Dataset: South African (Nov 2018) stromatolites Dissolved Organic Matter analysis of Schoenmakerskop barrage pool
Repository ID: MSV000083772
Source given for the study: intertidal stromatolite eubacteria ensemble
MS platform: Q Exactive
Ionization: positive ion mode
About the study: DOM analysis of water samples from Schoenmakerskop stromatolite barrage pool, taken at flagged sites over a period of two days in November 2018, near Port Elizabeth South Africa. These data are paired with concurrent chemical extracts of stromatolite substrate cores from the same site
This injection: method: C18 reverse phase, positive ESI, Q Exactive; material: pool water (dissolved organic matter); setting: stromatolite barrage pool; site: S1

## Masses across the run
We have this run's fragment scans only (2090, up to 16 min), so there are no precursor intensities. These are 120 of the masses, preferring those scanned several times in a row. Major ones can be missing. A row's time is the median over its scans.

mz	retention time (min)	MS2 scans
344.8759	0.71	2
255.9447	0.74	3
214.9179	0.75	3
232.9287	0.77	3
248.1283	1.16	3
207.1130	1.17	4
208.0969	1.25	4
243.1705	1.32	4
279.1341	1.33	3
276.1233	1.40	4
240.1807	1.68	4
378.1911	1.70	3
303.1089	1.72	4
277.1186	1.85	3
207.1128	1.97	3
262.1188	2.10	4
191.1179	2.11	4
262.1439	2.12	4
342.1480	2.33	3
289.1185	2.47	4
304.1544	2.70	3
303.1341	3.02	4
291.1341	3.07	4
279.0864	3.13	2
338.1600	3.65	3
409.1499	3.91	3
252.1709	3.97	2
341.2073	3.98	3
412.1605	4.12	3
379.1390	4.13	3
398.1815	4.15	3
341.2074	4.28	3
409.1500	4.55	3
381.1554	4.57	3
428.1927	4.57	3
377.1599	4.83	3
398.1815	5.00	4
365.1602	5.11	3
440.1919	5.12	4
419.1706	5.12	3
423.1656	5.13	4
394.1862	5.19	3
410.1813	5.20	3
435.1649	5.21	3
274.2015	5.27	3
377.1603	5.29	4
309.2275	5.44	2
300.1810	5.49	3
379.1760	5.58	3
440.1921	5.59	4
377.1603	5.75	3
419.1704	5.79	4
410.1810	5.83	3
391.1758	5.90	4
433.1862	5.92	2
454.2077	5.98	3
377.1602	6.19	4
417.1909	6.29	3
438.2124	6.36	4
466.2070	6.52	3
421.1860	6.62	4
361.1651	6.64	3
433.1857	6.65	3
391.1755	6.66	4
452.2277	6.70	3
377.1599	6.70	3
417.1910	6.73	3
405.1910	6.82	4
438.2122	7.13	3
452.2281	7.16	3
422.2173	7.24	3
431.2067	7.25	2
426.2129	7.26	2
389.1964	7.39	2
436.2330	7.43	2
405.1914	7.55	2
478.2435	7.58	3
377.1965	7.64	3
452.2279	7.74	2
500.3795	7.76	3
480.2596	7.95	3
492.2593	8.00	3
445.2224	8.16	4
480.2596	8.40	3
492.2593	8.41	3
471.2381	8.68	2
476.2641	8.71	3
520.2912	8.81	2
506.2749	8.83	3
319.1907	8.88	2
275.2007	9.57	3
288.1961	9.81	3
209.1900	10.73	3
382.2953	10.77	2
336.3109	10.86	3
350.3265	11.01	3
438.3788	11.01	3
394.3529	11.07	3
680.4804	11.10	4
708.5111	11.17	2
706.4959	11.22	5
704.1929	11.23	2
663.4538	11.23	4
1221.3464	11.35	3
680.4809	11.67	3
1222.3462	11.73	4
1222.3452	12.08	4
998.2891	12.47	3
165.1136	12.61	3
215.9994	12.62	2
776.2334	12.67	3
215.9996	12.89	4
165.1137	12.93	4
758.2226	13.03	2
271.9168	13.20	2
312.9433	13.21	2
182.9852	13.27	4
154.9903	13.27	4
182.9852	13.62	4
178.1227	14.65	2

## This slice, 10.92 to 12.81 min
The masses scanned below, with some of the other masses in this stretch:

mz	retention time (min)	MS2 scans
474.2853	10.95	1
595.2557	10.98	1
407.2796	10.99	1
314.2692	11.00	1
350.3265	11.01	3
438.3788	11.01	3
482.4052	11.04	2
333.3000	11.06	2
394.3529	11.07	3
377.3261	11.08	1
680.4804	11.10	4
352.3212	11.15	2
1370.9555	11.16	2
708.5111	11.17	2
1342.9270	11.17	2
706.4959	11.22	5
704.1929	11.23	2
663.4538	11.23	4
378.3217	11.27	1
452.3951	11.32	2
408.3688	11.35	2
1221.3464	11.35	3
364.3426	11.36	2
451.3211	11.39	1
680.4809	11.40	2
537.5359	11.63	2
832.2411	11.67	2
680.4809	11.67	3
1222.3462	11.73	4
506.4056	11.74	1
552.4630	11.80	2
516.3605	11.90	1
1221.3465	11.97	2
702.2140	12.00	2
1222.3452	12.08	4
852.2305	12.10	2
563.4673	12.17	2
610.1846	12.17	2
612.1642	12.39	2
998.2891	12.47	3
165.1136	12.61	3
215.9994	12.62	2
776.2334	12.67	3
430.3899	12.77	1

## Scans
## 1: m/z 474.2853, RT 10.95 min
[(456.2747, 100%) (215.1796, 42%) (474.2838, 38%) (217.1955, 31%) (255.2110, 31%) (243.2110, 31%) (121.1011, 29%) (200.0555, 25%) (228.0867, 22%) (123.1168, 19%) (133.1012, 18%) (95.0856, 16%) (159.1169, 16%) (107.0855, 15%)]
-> Ion formula C27H40NO6+; adduct and structure open.
Annotated peaks:
  474.2838: C27H40NO6+ precursor
  456.2747: C27H38NO5+
  255.2110: C19H27+
  243.2110: C18H27+
  228.0867: C10H14NO5+
  217.1955: C16H25+
  215.1796: C16H23+
  200.0555: C8H10NO5+
  159.1169: C12H15+
  133.1012: C10H13+
  123.1168: C9H15+
  121.1011: C9H13+
  107.0855: C8H11+
  95.0856: C7H11+

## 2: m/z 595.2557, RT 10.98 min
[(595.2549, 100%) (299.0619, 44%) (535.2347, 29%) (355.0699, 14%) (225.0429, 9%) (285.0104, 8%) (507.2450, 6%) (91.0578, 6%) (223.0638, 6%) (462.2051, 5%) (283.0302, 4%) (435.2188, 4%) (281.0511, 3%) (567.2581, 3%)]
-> Ion formula probably C34H35N4O6+.

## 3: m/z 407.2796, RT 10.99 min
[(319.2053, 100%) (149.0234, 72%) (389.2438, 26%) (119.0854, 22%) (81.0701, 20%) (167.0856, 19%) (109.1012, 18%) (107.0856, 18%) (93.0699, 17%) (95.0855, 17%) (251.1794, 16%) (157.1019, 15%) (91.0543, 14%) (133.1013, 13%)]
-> Ion C24H39O5+, likely [M+H]+ of C24H38O5; structure open.
Annotated peaks:
  319.2053: C23H27O+
  167.0856: C13H11+
  157.1019: C12H13+
  149.0234: C8H5O3+
  133.1013: C10H13+
  119.0854: C9H11+
  109.1012: C8H13+
  107.0856: C8H11+
  95.0855: C7H11+
  93.0699: C7H9+
  91.0543: C7H7+
  81.0701: C6H9+

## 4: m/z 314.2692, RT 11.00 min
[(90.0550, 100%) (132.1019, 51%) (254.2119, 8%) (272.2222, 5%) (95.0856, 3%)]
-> Ion C18H36NO3+, likely [M+H]+ of C18H35NO3; structure open.
Annotated peaks:
  272.2222: C15H30NO3+
  254.2119: C15H28NO2+
  132.1019: C6H14NO2+
  90.0550: C3H8NO2+

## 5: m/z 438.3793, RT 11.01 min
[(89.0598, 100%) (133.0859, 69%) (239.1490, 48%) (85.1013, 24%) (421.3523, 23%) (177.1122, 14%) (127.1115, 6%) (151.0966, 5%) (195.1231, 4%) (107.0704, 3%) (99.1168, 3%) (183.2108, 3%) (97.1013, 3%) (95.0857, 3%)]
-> Ion C23H52NO6+, likely [M+NH4]+ of C23H48O6; structure open.
Annotated peaks:
  421.3523: C23H49O6+
  239.1490: C10H23O6+
  195.1231: C8H19O5+
  151.0966: C6H15O4+
  127.1115: C8H15O+
  85.1013: C6H13+

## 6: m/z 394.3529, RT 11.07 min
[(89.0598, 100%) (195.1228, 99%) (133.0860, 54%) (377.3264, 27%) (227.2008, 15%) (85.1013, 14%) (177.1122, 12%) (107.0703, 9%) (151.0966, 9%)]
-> Ion C21H48NO5+, likely [M+NH4]+ of C21H44O5; structure open.
Structure candidates for C21H44O5 [M+NH4]+, most likely first:
  2-[2-[2-(2-tridecoxyethoxy)ethoxy]ethoxy]ethanol, CCCCCCCCCCCCCOCCOCCOCCOCCO 0.13
  2-[2-[2-(2-tridecan-7-yloxyethoxy)ethoxy]ethoxy]ethanol, CCCCCCC(CCCCCC)OCCOCCOCCOCCO 0.06
  CCCCCCCCCCCC(C)OCCOCCOCCOCCO (in silico) 0.04
  something else 0.77
Annotated peaks:
  377.3264: C21H45O5+
  195.1228: C8H19O5+
  151.0966: C6H15O4+
  107.0703: C4H11O3+
  85.1013: C6H13+

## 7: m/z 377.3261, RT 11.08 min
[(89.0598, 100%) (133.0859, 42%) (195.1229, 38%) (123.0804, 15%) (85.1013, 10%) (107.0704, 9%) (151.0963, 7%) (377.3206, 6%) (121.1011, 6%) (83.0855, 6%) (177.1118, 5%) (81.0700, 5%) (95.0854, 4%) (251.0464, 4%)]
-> Elutes with scan 6, and the two masses fit one molecule, C21H44O5, as [M+NH4]+ there and [M+H]+ here. Tentatively 2-[2-[2-(2-tridecoxyethoxy)ethoxy]ethoxy]ethanol, CCCCCCCCCCCCCOCCOCCOCCOCCO or a related isomer (C21H44O5, [M+H]+). Likely class: Organooxygen compounds.
Annotated peaks:
  195.1229: C8H19O5+
  151.0963: C6H15O4+
  123.0804: C8H11O+
  121.1011: C9H13+
  107.0704: C4H11O3+
  95.0854: C7H11+
  85.1013: C6H13+
  83.0855: C6H11+
  81.0700: C6H9+

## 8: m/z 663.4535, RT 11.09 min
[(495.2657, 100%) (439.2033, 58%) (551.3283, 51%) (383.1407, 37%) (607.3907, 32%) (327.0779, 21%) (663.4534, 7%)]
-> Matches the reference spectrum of Tris(2,4-di-tert-butylphenyl)phosphate. Formula C42H63O4P, ion [M+H]+, structure CC(C)(C)c1ccc(OP(=O)(Oc2ccc(C(C)(C)C)cc2C(C)(C)C)Oc2ccc(C(C)(C)C)cc2C(C)(C)C)c(C(C)(C)C)c1.
Annotated peaks:
  663.4534: C42H64O4P+ precursor
  607.3907: C38H56O4P+
  551.3283: C34H48O4P+
  495.2657: C30H40O4P+
  439.2033: C26H32O4P+
  383.1407: C22H24O4P+

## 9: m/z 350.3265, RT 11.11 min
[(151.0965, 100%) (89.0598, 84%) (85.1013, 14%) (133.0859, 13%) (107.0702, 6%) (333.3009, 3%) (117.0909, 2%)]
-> Ion C19H44NO4+, likely [M+NH4]+ of C19H40O4; structure open.
Structure candidates for C19H40O4 [M+NH4]+, most likely first:
  2-[2-(2-tridecoxyethoxy)ethoxy]ethanol, CCCCCCCCCCCCCOCCOCCOCCO 0.50
  2-[2-(2-tridecan-2-yloxyethoxy)ethoxy]ethanol, CCCCCCCCCCCC(C)OCCOCCOCCO 0.09
  something else 0.41
Annotated peaks:
  151.0965: C6H15O4+
  107.0702: C4H11O3+
  85.1013: C6H13+

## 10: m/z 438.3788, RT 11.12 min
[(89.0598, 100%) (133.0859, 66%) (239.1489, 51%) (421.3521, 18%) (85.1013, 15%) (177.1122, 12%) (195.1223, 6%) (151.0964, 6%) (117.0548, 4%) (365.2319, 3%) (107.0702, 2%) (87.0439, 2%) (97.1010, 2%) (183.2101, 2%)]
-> Ion C23H52NO6+, likely [M+NH4]+ of C23H48O6; structure open.
Annotated peaks:
  421.3521: C23H49O6+
  239.1489: C10H23O6+
  195.1223: C8H19O5+
  151.0964: C6H15O4+
  117.0548: C5H9O3+
  85.1013: C6H13+

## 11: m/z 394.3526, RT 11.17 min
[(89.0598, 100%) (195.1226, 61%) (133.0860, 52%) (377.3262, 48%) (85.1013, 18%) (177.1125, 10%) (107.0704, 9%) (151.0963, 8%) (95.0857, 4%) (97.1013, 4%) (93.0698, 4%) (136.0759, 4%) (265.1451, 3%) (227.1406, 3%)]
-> Appears at about the same time as scan 7, and together they fit one molecule, C21H44O5, as [M+H]+ there and [M+NH4]+ here. That would make the ion C21H48NO5+.
Structure candidates for C21H44O5 [M+NH4]+, most likely first:
  2-[2-[2-(2-tridecoxyethoxy)ethoxy]ethoxy]ethanol, CCCCCCCCCCCCCOCCOCCOCCOCCO 0.13
  2-[2-[2-(2-tridecan-7-yloxyethoxy)ethoxy]ethoxy]ethanol, CCCCCCC(CCCCCC)OCCOCCOCCOCCO 0.06
  CCCCCCCCCCCC(C)OCCOCCOCCOCCO (in silico) 0.04
  something else 0.77
Annotated peaks:
  377.3262: C21H45O5+
  195.1226: C8H19O5+
  151.0963: C6H15O4+
  107.0704: C4H11O3+
  97.1013: C7H13+
  95.0857: C7H11+
  85.1013: C6H13+

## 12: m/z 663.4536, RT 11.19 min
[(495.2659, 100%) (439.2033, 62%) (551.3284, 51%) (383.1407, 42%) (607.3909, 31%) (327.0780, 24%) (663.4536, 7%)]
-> Tris(2,4-di-tert-butylphenyl)phosphate, C42H63O4P, [M+H]+, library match (level 2). SMILES CC(C)(C)c1ccc(OP(=O)(Oc2ccc(C(C)(C)C)cc2C(C)(C)C)Oc2ccc(C(C)(C)C)cc2C(C)(C)C)c(C(C)(C)C)c1.
Annotated peaks:
  663.4536: C42H64O4P+ precursor
  607.3909: C38H56O4P+
  551.3284: C34H48O4P+
  495.2659: C30H40O4P+
  439.2033: C26H32O4P+
  383.1407: C22H24O4P+

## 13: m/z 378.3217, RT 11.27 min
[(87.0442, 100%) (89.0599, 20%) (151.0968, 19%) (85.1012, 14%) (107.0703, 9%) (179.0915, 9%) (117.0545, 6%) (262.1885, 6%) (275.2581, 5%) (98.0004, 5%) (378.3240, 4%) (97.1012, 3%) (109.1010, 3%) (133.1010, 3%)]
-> Ion C20H44NO5+, likely [M+NH4]+ of C20H40O5; structure open.
Structure candidates for C20H40O5 [M+NH4]+, most likely first:
  2-[2-(2-dodecoxyethoxy)ethoxy]ethyl acetate, CCCCCCCCCCCCOCCOCCOCCOC(C)=O 0.07
  methyl 3-[2-(2-dodecoxyethoxy)ethoxy]propanoate, CCCCCCCCCCCCOCCOCCOCCC(=O)OC 0.04
  something else 0.89
Annotated peaks:
  378.3240: C20H44NO5+ precursor
  275.2581: C16H35O3+
  179.0915: C7H15O5+
  151.0968: C6H15O4+
  117.0545: C5H9O3+
  107.0703: C4H11O3+
  87.0442: C4H7O2+
  85.1012: C6H13+

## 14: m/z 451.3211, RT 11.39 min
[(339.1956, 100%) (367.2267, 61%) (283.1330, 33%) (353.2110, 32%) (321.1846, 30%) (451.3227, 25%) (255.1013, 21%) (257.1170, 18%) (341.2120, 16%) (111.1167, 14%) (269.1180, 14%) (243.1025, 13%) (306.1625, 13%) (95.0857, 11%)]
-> Ion formula C30H43O3+; adduct and structure open.
Annotated peaks:
  451.3227: C30H43O3+ precursor
  367.2267: C24H31O3+
  353.2110: C23H29O3+
  341.2120: C22H29O3+
  339.1956: C22H27O3+
  321.1846: C22H25O2+
  306.1625: C21H22O2+•
  283.1330: C18H19O3+
  269.1180: C17H17O3+
  257.1170: C16H17O3+
  255.1013: C16H15O3+
  243.1025: C15H15O3+
  111.1167: C8H15+
  95.0857: C7H11+

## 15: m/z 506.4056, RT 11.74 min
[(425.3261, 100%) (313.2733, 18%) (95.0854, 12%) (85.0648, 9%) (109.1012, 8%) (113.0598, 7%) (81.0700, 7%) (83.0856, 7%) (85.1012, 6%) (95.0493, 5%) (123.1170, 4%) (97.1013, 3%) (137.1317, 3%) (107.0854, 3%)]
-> Ion C27H56NO7+, likely [M+NH4]+ of C27H52O7; structure open.
Annotated peaks:
  425.3261: C25H45O5+
  313.2733: C19H37O3+
  113.0598: C6H9O2+
  109.1012: C8H13+
  95.0854: C7H11+
  95.0493: C6H7O+
  85.1012: C6H13+
  85.0648: C5H9O+
  83.0856: C6H11+
  81.0700: C6H9+

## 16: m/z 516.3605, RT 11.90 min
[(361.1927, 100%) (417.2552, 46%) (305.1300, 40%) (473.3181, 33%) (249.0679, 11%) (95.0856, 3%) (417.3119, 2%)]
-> Formula candidates: C31H51NO3P+, score 0.17. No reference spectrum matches.

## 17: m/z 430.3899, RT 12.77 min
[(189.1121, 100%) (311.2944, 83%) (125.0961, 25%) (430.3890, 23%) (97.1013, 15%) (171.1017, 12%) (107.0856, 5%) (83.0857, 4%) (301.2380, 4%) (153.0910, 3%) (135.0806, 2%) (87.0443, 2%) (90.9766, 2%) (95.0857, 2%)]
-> Tentatively Bis(2-ethylhexyl) nonanedioate, CCCCC(CC)COC(=O)CCCCCCCC(=O)OCC(CC)CCCC or a related isomer (C25H48O4, [M+NH4]+).
Structure candidates for C25H48O4 [M+NH4]+, most likely first:
  Bis(2-ethylhexyl) nonanedioate, CCCCC(CC)COC(=O)CCCCCCCC(=O)OCC(CC)CCCC 0.18
  something else 0.82
Annotated peaks:
  430.3890: C25H52NO4+ precursor
  311.2944: C20H39O2+
  189.1121: C9H17O4+
  171.1017: C9H15O3+
  125.0961: C8H13O+
  107.0856: C8H11+
  97.1013: C7H13+
  83.0857: C6H11+

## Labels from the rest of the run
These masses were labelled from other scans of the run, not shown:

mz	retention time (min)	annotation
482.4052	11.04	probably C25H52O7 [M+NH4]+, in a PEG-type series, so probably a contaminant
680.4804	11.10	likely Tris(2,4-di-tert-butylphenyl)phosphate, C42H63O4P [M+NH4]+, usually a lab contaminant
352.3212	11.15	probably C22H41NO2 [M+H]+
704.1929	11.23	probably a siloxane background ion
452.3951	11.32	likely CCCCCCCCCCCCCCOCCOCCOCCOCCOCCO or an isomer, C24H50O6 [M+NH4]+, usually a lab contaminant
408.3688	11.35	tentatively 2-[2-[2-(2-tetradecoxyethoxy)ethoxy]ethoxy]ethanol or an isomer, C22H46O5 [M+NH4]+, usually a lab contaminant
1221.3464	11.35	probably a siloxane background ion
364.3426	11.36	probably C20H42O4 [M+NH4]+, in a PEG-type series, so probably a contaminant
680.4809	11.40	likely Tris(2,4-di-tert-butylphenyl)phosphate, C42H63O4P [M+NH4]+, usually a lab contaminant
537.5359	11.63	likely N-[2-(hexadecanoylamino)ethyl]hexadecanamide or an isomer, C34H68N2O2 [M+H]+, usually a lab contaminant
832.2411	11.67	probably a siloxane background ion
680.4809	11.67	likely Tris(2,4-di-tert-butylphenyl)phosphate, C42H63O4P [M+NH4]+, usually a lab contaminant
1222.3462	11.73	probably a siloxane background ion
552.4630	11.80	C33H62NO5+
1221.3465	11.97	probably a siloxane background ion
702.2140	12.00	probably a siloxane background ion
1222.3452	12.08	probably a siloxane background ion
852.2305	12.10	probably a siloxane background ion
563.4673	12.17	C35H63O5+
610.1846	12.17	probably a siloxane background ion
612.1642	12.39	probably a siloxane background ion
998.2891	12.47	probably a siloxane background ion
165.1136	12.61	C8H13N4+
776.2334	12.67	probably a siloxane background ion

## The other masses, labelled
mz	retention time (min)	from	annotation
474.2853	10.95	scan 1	C27H40NO6+
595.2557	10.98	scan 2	tentatively C34H35N4O6+
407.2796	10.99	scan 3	probably C24H38O5 [M+H]+
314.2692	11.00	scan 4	probably C18H35NO3 [M+H]+
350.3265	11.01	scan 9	probably C19H40O4 [M+NH4]+, in a PEG-type series, so probably a contaminant
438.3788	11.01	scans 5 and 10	probably C23H48O6 [M+NH4]+, in a PEG-type series, so probably a contaminant
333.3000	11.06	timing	probably [M+H]+ of the molecule that gives 350.3265 (C19H40O4), in a PEG-type series, so probably a contaminant
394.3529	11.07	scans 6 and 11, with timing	probably [M+NH4]+ of the molecule that gives 377.3261 (C21H44O5), usually a lab contaminant
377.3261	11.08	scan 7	tentatively 2-[2-[2-(2-tridecoxyethoxy)ethoxy]ethoxy]ethanol or an isomer, C21H44O5 [M+H]+, usually a lab contaminant
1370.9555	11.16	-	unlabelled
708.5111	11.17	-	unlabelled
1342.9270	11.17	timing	probably [2M+NH4]+ of the molecule that gives 663.4538 (putatively Tris(2,4-di-tert-butylphenyl)phosphate), usually a lab contaminant
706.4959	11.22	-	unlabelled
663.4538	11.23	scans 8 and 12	putatively Tris(2,4-di-tert-butylphenyl)phosphate, C42H63O4P [M+H]+, usually a lab contaminant
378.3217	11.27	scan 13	probably C20H40O5 [M+NH4]+
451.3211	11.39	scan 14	C30H43O3+
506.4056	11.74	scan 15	probably C27H52O7 [M+NH4]+
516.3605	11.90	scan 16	unlabelled
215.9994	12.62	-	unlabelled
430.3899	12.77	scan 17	tentatively Bis(2-ethylhexyl) nonanedioate or an isomer, C25H48O4 [M+NH4]+, usually a lab contaminant

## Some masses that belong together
- At 11.01 min, 2 masses probably come from one molecule, C19H40O4, in a PEG-type series, so probably a contaminant: 350.3265 [M+NH4]+ and 333.3000 [M+H]+.
- At 11.08 min, 2 masses probably come from one molecule, tentatively 2-[2-[2-(2-tridecoxyethoxy)ethoxy]ethoxy]ethanol or an isomer (C21H44O5), usually a lab contaminant: 377.3261 [M+H]+ and 394.3529 [M+NH4]+.
- At 11.23 min, 2 masses probably come from one molecule, putatively Tris(2,4-di-tert-butylphenyl)phosphate (C42H63O4P), usually a lab contaminant: 663.4538 [M+H]+ and 1342.9270 [2M+NH4]+.